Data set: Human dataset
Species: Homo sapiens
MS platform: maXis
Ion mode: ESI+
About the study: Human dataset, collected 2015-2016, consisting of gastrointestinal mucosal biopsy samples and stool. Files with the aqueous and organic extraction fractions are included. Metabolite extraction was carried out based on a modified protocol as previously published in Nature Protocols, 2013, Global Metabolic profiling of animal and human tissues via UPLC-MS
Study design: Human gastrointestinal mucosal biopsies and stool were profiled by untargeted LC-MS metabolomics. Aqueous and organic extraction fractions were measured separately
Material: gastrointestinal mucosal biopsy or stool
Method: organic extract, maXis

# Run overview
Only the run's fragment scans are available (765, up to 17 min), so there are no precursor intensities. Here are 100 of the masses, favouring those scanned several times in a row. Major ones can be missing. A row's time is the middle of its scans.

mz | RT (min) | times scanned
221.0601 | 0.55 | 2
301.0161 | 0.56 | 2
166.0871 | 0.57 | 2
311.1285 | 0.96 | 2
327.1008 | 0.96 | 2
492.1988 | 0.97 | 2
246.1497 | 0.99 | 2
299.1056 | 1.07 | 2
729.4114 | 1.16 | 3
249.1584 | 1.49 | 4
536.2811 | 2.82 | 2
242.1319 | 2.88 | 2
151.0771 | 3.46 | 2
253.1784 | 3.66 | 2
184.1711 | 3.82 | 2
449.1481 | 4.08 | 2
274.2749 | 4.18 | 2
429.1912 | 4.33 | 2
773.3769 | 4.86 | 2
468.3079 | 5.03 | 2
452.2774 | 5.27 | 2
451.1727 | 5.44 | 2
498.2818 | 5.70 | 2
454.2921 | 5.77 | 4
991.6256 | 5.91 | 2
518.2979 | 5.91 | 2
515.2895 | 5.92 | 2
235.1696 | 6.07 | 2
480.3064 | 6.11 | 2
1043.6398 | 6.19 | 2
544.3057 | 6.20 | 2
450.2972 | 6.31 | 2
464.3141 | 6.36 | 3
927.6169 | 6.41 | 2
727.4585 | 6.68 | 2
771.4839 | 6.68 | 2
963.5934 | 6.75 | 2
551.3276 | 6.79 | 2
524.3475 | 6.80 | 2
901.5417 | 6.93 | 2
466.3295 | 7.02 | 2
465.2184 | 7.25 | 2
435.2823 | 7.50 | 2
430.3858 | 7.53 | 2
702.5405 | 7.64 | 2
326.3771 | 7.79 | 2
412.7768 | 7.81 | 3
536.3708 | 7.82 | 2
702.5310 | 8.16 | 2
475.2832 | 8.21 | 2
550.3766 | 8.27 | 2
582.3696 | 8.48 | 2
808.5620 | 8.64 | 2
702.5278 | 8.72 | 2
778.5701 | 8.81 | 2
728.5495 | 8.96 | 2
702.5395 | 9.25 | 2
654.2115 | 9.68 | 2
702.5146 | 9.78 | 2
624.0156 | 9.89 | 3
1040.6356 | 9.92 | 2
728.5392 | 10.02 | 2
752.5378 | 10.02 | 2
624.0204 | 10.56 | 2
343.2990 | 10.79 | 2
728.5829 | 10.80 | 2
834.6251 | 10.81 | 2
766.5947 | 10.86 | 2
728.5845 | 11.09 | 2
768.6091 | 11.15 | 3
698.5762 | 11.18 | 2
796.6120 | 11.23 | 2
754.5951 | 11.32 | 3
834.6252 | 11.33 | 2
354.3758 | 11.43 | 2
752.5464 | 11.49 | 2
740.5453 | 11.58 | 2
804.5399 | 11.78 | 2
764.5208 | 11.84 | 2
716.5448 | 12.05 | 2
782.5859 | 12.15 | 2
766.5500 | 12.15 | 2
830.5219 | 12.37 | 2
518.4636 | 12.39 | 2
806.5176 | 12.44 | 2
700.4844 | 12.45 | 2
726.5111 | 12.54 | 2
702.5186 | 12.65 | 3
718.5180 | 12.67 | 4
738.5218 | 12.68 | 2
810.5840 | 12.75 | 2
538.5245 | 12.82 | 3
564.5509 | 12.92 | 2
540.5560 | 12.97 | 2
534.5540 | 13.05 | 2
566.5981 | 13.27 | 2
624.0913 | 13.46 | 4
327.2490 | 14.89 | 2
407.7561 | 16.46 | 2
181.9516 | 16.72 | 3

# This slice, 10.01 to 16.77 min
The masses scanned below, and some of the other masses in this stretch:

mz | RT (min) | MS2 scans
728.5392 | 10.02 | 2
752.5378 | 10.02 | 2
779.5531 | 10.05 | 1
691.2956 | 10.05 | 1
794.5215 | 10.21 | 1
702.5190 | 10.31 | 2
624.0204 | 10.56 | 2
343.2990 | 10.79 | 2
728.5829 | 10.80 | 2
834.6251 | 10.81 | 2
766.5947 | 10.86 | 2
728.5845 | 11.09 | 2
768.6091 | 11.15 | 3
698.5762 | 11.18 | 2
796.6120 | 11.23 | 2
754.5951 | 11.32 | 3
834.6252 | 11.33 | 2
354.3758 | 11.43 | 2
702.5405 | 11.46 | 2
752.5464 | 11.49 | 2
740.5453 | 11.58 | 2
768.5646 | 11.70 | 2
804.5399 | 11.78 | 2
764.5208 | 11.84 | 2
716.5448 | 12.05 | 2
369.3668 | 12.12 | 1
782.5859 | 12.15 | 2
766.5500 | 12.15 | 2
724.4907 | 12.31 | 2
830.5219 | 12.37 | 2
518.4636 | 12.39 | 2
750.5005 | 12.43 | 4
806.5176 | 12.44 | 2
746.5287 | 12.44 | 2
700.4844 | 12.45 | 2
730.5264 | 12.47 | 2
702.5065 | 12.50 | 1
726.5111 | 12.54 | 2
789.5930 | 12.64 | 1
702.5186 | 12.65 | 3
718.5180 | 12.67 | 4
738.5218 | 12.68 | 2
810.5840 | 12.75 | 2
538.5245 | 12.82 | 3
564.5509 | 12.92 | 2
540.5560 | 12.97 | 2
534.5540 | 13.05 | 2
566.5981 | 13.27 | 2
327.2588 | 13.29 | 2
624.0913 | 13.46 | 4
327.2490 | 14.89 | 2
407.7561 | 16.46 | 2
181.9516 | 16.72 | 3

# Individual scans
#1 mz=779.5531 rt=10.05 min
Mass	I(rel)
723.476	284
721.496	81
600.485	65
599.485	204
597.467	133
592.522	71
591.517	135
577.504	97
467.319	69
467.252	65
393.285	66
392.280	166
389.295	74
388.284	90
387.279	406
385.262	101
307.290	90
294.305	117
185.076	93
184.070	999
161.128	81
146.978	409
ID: Ion C40H80N2O10P+, likely [M+NH4]+ of C40H76NO10P; structure open. (p = 0.76). Class: Glycerophospholipids.
Annotated peaks: 721.496: C38H74O10P+ (C2H6N2 lost) | 467.252: C20H40N2O8P+ | 392.280: C23H38NO4+ | 161.128: C7H17N2O2+

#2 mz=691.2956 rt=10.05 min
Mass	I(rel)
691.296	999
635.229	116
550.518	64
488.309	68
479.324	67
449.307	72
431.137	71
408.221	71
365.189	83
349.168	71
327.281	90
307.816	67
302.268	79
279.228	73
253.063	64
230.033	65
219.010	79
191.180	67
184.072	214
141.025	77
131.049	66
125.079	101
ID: Neutral losses: C4H8 to 635.229. No formula scored well. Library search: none.

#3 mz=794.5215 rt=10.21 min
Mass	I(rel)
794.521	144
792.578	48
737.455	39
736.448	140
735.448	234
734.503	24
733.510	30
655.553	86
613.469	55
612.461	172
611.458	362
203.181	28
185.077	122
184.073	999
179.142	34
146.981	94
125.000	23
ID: Tentative composition C42H78NNaO9P+. This scan alone may not settle the call. (p = 0.67).
Annotated peaks: 794.521: C42H78NNaO9P+ precursor | 736.448: C38H68NNaO9P+ (C4H10 lost) | 146.981: C2H5NaO4P+

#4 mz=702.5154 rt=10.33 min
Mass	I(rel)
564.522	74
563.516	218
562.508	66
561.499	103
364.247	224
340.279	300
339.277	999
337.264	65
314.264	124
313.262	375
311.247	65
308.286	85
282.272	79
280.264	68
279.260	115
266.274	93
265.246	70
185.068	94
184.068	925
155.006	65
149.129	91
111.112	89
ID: Neutral losses: C2H8NO4P to 561.499. No formula scored well. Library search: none.

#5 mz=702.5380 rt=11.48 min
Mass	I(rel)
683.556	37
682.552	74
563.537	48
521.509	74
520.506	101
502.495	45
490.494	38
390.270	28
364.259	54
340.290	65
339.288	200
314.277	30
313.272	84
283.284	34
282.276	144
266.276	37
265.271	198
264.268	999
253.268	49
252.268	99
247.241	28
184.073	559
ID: Tentative composition C39H77NO7P+. (p = 0.79). Class: Glycerophospholipids.
Annotated peaks: 563.537: C37H71O3+ | 521.509: C38H65+ | 520.506: C34H66NO2+ | 502.495: C34H64NO+ | 339.288: C21H39O3+ | 313.272: C19H37O3+ | 282.276: C18H36NO+ | 264.268: C18H34N+ | 252.268: C17H34N+ | 184.073: C5H15NO4P+

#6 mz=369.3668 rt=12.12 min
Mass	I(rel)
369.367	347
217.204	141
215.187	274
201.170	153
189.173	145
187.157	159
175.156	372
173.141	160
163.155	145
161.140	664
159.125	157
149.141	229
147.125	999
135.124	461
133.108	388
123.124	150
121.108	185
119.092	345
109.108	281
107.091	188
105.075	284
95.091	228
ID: Fragments with one fitting formula: 163.155 C6H19N4O+, 161.140 C6H17N4O+, 147.125 C5H15N4O+. No formula scored well. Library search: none.

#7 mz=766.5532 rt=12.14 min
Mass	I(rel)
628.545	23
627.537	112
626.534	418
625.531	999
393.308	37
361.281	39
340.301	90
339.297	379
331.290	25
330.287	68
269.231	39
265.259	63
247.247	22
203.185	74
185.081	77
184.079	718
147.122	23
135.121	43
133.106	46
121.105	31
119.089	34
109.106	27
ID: Tentative composition C40H81NO10P+. This scan alone may not settle the call. (p = 0.77).
Annotated peaks: 625.531: C38H74O4P+

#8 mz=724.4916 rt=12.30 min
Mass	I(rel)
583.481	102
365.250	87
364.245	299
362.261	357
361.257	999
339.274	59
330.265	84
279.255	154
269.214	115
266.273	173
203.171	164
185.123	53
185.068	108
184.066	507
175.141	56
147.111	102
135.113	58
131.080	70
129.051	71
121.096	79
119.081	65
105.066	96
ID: Fragments with one fitting formula: 147.111 C6H15N2O2+, 131.080 C5H11N2O2+. No formula scored well. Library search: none.

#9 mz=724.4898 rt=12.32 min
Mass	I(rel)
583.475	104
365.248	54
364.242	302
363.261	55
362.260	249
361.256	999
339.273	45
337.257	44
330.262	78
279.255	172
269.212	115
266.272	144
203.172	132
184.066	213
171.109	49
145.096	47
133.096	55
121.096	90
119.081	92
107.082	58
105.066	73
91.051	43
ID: Neutral losses: C2H8NO4P to 583.475. Fragments with one fitting formula: 133.096 C5H13N2O2+, 121.096 C4H13N2O2+. No formula scored well. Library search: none.

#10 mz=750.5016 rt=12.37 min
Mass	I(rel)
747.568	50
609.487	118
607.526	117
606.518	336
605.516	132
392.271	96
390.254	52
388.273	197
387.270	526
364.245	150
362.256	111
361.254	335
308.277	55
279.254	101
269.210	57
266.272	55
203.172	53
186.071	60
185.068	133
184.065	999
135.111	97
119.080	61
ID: Fragments with one fitting formula: 135.111 C5H15N2O2+, 119.080 C4H11N2O2+. No formula scored well. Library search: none.

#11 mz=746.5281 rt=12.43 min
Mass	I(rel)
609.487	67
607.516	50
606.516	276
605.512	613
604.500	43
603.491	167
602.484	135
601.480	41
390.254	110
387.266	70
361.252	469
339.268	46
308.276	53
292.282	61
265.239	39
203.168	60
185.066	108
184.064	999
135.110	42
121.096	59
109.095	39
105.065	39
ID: Neutral losses: C2H8NO4P to 605.512. Fragments with one fitting formula: 121.096 C4H13N2O2+. No formula scored well. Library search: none.

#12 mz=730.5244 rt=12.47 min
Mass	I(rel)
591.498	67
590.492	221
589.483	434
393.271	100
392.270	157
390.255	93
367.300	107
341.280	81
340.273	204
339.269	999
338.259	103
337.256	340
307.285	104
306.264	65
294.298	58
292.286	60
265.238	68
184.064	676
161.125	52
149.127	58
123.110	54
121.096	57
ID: Fragments with one fitting formula: 149.127 C6H17N2O2+, 121.096 C4H13N2O2+. No formula scored well. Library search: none.

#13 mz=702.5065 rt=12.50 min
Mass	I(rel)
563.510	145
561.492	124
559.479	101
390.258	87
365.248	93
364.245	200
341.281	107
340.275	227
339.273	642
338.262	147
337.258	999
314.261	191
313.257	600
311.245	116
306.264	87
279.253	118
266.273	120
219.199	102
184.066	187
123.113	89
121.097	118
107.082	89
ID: No formula scored well. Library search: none.

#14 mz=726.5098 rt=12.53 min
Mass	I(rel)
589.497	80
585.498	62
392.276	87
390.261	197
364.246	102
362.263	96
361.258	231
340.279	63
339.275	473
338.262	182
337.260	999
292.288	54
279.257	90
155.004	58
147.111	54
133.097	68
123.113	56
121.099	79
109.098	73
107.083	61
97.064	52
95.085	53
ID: Fragments with one fitting formula: 147.111 C6H15N2O2+, 95.085 C7H11+. No formula scored well. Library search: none.

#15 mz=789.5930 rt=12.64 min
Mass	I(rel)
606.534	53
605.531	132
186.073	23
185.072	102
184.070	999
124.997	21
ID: Tentative composition C46H82N2O6P+.

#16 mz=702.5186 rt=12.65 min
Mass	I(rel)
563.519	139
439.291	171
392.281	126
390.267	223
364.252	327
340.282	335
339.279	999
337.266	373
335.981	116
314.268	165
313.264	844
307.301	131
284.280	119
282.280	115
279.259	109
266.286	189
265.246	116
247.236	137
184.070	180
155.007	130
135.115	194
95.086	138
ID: Fragments with one fitting formula: 95.086 C7H11+. No formula scored well. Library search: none.

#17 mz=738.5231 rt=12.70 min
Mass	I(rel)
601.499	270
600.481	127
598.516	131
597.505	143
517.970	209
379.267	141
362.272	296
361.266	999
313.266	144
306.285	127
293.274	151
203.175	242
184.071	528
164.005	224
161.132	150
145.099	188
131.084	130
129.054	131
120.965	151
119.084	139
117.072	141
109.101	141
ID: Neutral losses: C2H8NO4P to 597.505. Fragments with one fitting formula: 161.132 C12H17+, 109.101 C8H13+. No formula scored well. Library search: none.

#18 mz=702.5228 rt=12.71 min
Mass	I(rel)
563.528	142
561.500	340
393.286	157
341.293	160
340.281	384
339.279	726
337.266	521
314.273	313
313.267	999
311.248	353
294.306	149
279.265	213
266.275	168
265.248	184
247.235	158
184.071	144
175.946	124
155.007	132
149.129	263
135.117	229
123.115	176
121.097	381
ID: Neutral losses: C2H8NO4P to 561.500. Fragments with one fitting formula: 135.117 C10H15+. No formula scored well. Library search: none.

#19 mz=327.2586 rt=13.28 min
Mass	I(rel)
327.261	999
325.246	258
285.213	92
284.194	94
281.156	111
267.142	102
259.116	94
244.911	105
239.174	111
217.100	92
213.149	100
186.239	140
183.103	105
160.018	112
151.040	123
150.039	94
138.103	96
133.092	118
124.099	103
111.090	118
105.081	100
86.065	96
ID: Neutral losses: C3H6 to 285.213, C2H8NO4P to 186.239. No formula scored well. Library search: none.

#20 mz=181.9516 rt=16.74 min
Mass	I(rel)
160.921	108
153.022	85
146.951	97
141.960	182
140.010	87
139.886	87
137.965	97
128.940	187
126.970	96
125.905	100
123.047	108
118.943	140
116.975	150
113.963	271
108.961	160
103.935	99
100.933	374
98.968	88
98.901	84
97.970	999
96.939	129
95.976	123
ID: Likely inorganic or metal-containing ion. This scan alone may not settle the call. (p = 0.72)

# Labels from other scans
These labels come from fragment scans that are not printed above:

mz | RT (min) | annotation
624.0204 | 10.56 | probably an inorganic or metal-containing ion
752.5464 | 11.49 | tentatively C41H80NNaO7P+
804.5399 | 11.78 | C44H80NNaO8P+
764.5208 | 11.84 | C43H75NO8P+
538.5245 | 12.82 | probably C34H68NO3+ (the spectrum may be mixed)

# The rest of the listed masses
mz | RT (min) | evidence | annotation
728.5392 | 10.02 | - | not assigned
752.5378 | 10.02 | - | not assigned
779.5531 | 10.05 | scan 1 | probably C40H76NO10P [M+NH4]+
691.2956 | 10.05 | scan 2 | not assigned
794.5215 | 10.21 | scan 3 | tentatively C42H78NNaO9P+
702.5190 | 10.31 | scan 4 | not assigned
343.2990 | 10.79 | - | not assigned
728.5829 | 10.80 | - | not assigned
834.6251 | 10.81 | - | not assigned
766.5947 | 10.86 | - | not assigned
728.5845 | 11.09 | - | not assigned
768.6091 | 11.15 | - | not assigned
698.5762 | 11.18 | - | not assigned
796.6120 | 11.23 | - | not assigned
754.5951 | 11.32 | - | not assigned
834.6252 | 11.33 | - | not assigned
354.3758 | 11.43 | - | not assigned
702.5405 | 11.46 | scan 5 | tentatively C39H77NO7P+
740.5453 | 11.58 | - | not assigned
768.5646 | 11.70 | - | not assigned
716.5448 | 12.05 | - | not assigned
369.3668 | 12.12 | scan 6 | not assigned
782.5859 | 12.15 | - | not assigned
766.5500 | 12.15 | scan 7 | tentatively C40H81NO10P+
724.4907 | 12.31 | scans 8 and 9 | not assigned
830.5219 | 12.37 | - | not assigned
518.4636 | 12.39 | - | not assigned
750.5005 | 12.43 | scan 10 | not assigned
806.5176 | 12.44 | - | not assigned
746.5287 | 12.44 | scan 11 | not assigned
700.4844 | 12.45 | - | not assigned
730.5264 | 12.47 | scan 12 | not assigned
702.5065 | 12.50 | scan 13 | not assigned
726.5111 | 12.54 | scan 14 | not assigned
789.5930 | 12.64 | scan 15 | tentatively C46H82N2O6P+
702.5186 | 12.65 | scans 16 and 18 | not assigned
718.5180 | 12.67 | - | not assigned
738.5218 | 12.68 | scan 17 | not assigned
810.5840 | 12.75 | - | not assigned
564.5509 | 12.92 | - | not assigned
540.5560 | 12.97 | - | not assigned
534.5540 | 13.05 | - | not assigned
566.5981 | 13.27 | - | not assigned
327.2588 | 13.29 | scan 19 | not assigned
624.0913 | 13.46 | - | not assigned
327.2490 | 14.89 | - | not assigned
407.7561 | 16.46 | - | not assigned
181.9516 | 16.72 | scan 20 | probably an inorganic or metal-containing ion